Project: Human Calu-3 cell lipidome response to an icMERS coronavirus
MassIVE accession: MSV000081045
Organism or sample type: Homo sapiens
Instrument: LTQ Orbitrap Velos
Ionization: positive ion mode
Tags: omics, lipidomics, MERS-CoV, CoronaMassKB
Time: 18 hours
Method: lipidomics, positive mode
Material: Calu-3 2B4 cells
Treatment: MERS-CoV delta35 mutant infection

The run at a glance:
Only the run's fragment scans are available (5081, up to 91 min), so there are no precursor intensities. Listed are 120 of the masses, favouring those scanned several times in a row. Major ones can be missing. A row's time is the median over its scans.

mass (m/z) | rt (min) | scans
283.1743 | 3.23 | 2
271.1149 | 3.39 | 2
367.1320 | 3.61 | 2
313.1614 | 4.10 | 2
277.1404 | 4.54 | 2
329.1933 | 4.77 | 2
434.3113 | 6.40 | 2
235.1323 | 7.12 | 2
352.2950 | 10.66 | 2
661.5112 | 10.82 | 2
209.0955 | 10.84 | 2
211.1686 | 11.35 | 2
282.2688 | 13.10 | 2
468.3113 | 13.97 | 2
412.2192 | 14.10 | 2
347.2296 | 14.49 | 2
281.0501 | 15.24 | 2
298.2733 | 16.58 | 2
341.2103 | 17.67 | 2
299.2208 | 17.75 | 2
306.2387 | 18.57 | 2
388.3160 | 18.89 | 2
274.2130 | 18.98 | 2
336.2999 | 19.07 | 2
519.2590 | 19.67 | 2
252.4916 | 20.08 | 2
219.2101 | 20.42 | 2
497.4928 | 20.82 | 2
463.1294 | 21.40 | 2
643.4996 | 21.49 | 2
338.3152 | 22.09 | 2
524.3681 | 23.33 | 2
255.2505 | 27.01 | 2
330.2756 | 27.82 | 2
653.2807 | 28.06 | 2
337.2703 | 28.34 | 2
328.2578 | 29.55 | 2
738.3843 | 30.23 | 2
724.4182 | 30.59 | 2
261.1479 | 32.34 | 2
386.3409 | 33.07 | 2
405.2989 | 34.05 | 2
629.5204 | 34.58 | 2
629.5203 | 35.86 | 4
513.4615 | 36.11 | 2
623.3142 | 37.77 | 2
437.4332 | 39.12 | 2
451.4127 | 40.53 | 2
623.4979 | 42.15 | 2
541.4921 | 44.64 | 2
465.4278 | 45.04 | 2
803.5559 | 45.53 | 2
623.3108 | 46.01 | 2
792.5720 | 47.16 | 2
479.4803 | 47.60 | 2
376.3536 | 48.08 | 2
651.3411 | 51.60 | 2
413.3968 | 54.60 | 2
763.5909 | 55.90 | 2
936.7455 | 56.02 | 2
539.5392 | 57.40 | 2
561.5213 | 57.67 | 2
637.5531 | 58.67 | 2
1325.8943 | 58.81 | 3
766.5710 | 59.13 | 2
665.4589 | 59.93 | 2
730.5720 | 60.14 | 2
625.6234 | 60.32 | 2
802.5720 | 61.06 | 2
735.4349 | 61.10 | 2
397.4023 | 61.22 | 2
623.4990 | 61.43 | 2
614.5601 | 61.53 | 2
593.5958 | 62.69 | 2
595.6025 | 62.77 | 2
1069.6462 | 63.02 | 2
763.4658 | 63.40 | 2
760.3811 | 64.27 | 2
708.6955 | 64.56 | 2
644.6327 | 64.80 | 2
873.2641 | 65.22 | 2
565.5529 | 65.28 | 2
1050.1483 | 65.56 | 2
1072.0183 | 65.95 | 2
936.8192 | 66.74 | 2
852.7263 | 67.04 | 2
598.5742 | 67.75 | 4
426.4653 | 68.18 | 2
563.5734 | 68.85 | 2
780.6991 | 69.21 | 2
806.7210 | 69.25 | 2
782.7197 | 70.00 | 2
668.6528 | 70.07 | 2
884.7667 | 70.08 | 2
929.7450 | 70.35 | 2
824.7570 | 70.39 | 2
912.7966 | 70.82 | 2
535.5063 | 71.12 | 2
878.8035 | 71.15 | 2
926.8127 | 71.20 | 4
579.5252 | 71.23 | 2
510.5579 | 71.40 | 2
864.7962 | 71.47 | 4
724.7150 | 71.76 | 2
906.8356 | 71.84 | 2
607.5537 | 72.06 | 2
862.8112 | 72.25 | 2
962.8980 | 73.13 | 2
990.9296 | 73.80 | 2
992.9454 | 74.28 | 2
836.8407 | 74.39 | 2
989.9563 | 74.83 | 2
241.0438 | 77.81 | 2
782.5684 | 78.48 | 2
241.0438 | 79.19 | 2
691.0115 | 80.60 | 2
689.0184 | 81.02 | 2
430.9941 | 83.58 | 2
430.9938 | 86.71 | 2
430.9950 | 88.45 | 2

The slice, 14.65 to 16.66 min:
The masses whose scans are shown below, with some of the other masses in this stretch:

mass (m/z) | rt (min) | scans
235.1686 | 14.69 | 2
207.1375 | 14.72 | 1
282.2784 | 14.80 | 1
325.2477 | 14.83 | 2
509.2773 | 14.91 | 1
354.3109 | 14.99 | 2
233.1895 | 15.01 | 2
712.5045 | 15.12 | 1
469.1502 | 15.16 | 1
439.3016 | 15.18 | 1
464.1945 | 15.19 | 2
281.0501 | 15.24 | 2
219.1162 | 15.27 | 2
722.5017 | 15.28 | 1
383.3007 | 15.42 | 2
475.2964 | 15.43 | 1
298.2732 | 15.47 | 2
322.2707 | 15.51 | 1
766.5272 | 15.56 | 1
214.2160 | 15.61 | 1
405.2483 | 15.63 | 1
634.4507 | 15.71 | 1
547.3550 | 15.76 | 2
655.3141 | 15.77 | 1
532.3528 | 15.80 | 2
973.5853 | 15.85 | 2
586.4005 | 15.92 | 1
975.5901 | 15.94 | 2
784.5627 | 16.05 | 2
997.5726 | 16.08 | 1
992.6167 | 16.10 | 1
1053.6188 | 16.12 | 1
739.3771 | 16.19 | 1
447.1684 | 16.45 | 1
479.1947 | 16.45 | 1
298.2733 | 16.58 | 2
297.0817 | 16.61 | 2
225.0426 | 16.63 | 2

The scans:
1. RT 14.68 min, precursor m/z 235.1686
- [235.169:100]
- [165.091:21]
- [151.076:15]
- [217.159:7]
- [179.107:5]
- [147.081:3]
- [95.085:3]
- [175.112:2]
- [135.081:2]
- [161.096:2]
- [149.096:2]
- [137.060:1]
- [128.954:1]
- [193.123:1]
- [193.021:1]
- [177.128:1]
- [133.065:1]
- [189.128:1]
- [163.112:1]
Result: Likely formula C15H22O2 ([M+H]+, ion C15H23O2+). Likely class: Organooxygen compounds.
Fragment ions: 235.169 C15H23O2+ precursor; 217.159 C15H21O+ loss of H2O; 193.123 C12H17O2+ loss of C3H6; 189.128 C13H17O+ loss of C2H6O; 179.107 C11H15O2+ loss of C4H8; 177.128 C12H17O+ loss of C3H6O; 175.112 C12H15O+ loss of C3H8O; 165.091 C10H13O2+ loss of C5H10; 163.112 C11H15O+ loss of C4H8O; 161.096 C11H13O+ loss of C4H10O; 151.076 C9H11O2+ loss of C6H12; 149.096 C10H13O+ loss of C5H10O; 147.081 C10H11O+ loss of C5H12O; 137.060 C8H9O2+ loss of C7H14; 135.081 C9H11O+; 133.065 C9H9O+; 95.085 C7H11+

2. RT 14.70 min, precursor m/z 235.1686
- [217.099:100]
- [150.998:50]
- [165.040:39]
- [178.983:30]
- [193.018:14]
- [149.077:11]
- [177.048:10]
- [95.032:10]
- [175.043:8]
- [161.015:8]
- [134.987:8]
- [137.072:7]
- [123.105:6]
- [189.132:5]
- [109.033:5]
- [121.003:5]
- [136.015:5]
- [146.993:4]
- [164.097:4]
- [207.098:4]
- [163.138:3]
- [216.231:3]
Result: Composition C15H23O2+; not identified further. A better scan would help confirm this. Some main peaks are unassigned, so the spectrum may be mixed.

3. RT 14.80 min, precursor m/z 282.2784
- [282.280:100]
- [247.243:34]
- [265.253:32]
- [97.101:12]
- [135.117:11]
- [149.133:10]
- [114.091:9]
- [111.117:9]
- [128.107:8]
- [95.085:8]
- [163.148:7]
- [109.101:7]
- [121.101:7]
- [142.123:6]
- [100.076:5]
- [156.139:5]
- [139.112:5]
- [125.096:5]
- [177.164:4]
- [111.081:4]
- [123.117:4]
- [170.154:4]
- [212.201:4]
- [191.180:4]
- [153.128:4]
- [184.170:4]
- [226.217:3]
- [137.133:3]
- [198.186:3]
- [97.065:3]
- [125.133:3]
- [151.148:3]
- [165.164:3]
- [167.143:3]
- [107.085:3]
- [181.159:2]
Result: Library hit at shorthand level: FA 18:1 amide | C18H35NO | [M+H]+. Double-bond position and branching are not determined.
Fragment ions: 282.280 C18H36NO+ precursor; 265.253 C18H33O+ loss of NH3; 247.243 C18H31+ loss of H2O + NH3; 226.217 C14H28NO+ loss of C4H8; 212.201 C13H26NO+ loss of C5H10; 198.186 C12H24NO+ loss of C6H12; 184.170 C11H22NO+ loss of C7H14; 181.159 C12H21O+; 170.154 C10H20NO+; 167.143 C11H19O+; 165.164 C12H21+; 156.139 C9H18NO+; 153.128 C10H17O+; 151.148 C11H19+; 149.133 C11H17+; 142.123 C8H16NO+; 139.112 C9H15O+; 137.133 C10H17+; 135.117 C10H15+; 128.107 C7H14NO+; 125.133 C9H17+; 125.096 C8H13O+; 123.117 C9H15+; 121.101 C9H13+; 114.091 C6H12NO+; 111.117 C8H15+; 111.081 C7H11O+; 109.101 C8H13+; 107.085 C8H11+; 100.076 C5H10NO+; 97.101 C7H13+; 97.065 C6H9O+; 95.085 C7H11+

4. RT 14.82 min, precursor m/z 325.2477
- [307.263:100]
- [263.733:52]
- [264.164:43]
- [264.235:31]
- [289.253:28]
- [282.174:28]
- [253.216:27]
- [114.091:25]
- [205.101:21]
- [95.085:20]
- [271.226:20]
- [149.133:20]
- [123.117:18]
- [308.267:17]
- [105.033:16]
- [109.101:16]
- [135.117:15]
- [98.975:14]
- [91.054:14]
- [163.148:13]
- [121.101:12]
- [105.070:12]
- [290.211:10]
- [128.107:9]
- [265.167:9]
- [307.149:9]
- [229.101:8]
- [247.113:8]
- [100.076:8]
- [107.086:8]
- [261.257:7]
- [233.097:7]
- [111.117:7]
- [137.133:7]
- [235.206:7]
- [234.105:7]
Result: Ion formula probably C18H33N2O3+. A better scan would help confirm this.

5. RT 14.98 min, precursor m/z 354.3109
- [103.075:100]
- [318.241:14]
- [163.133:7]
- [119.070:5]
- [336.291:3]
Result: Reads as siloxane background ion. A better scan would help confirm this.

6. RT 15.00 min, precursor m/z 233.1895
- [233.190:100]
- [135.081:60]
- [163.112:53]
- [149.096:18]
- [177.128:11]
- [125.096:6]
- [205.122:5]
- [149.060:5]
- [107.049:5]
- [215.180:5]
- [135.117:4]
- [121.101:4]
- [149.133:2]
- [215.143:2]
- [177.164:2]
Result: Composition C16H25O+; not identified further.
Fragment ions: 233.190 C16H25O+ precursor; 215.180 C16H23+ loss of H2O; 177.128 C12H17O+ loss of C4H8; 163.112 C11H15O+ loss of C5H10; 149.096 C10H13O+ loss of C6H12; 135.117 C10H15+ loss of C6H10O; 135.081 C9H11O+ loss of C7H14; 125.096 C8H13O+; 121.101 C9H13+; 107.049 C7H7O+

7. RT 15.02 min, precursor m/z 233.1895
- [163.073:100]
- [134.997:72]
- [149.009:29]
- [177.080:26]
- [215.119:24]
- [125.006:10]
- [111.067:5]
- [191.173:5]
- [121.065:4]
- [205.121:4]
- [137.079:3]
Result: Composition C16H25O+; not identified further. A better scan would help confirm this. Some main peaks are unassigned, so the spectrum may be mixed.

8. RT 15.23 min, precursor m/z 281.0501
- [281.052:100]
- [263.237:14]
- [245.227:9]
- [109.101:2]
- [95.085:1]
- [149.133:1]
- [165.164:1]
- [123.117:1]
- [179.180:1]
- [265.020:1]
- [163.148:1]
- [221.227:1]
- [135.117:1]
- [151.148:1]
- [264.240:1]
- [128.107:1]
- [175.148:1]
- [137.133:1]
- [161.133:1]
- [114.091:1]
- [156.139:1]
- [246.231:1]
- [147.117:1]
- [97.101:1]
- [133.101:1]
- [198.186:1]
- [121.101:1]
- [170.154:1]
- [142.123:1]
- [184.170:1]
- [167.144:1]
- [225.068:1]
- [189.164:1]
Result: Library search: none. Formula: undetermined.

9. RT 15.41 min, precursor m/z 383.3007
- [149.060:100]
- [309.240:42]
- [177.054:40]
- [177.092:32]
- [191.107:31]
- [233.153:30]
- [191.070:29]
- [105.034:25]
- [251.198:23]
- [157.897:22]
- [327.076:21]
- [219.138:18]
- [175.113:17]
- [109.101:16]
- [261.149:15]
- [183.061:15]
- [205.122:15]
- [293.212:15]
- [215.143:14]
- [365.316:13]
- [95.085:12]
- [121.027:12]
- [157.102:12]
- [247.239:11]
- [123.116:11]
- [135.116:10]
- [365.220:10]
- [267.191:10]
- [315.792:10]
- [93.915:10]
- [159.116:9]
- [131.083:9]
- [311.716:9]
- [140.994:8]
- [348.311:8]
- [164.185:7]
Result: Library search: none. Formula: undetermined. Low-mass fragments fit 157.102 C12H13+, 123.116 C9H15+, 109.101 C8H13+, 95.085 C7H11+.

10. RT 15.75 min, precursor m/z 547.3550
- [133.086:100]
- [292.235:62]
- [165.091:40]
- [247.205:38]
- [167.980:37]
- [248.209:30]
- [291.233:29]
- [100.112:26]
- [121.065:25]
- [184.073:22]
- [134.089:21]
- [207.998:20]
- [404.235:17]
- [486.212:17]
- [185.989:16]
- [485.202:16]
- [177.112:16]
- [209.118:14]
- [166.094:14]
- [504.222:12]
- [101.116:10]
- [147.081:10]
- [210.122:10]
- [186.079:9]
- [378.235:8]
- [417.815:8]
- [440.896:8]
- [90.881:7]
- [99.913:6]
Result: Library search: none. Formula: undetermined. Low-mass fragments fit 133.086 C6H13O3+, 121.065 C8H9O+, 100.112 C6H14N+. Possible markers: 133.086 (polyethylene glycol unit).

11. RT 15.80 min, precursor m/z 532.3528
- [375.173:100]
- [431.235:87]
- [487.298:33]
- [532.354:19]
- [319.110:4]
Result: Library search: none. Candidate ion formulas, none certain: C31H51NO4P+, score 0.29. Precursor loses C2H7N to 487.298.

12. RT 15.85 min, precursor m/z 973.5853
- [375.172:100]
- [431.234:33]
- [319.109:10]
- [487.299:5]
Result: Ion formula probably C58H87O8P2+.
Fragment ions: 431.234 C25H36O4P+; 375.172 C21H28O4P+; 319.109 C17H20O4P+

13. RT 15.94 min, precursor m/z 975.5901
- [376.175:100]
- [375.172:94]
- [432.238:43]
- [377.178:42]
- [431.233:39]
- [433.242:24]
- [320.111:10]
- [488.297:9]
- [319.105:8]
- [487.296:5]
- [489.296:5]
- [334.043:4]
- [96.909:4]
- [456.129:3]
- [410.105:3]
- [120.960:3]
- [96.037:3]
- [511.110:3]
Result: Ion formula probably C58H87O8P2+. The selected precursor is its M+2 isotope peak.

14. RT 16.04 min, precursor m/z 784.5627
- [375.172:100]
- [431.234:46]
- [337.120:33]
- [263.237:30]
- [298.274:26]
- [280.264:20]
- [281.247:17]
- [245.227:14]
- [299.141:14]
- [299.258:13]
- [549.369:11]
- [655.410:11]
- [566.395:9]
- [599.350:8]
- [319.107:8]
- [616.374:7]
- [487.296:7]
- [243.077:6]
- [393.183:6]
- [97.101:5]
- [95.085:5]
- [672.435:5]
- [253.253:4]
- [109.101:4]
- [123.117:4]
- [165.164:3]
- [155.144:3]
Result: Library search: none. Formula: undetermined. Low-mass fragments fit 97.101 C7H13+, 95.085 C7H11+.

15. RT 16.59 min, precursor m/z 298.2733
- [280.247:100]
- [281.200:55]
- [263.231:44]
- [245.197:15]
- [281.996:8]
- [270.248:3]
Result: Composition C18H36NO2+; not identified further. A better scan would help confirm this. Some main peaks are unassigned, so the spectrum may be mixed.

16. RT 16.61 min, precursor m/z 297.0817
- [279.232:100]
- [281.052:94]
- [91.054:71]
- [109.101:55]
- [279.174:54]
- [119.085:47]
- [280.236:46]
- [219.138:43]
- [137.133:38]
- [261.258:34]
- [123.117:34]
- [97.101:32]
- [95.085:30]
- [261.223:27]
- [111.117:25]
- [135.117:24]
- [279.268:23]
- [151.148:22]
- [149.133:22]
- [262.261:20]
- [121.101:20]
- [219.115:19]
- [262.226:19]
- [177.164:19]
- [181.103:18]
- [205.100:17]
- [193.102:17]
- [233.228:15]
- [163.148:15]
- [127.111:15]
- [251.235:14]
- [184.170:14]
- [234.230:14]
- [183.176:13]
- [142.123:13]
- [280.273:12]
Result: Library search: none. Formula: undetermined. Low-mass fragments fit 95.085 C7H11+, 91.054 C7H7+. Possible markers: 91.054 (benzyl or tropylium).

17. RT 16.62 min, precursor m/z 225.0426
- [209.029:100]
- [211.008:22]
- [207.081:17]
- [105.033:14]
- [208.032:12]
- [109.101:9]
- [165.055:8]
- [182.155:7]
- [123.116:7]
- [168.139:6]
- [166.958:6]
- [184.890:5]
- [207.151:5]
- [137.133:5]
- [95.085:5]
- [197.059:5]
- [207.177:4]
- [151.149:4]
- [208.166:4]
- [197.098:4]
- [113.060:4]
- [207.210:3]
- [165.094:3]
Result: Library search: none. Formula: undetermined.

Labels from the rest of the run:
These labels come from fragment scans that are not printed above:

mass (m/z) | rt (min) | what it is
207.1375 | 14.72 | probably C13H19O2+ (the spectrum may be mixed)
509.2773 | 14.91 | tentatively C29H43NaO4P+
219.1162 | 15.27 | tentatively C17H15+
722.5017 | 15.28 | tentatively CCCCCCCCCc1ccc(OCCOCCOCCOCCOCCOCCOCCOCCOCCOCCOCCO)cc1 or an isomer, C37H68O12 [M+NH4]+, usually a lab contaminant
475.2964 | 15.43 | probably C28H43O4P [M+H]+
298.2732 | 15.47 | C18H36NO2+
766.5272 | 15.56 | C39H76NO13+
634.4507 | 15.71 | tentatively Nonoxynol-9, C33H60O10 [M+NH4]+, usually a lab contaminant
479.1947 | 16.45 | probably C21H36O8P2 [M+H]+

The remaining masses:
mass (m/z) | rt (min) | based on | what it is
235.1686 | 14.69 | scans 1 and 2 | probably C15H22O2 [M+H]+
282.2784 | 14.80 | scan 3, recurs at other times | putatively FA 18:1 amide, C18H35NO [M+H]+, usually a lab contaminant (perhaps background, or a peak's tail)
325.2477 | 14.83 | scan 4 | tentatively C18H33N2O3+
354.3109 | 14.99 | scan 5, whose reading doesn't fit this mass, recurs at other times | no label (perhaps background, or a peak's tail)
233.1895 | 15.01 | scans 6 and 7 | C16H25O+
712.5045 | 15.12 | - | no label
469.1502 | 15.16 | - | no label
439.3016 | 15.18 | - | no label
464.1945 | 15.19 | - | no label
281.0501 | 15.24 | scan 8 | no label
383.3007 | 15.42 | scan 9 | no label
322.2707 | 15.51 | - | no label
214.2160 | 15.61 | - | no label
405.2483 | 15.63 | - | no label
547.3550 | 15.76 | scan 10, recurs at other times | no label (perhaps background, or a peak's tail)
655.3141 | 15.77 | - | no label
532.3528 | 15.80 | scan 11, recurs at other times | no label (perhaps background, or a peak's tail)
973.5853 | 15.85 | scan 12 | tentatively C58H87O8P2+
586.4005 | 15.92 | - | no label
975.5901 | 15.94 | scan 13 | perhaps an isotope peak of C58H87O8P2+
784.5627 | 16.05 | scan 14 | no label
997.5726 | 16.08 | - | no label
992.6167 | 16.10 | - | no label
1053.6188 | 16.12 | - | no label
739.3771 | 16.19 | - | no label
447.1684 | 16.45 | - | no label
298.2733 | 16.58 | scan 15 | probably C18H36NO2+ (the spectrum may be mixed)
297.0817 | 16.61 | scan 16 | no label
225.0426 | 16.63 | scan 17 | no label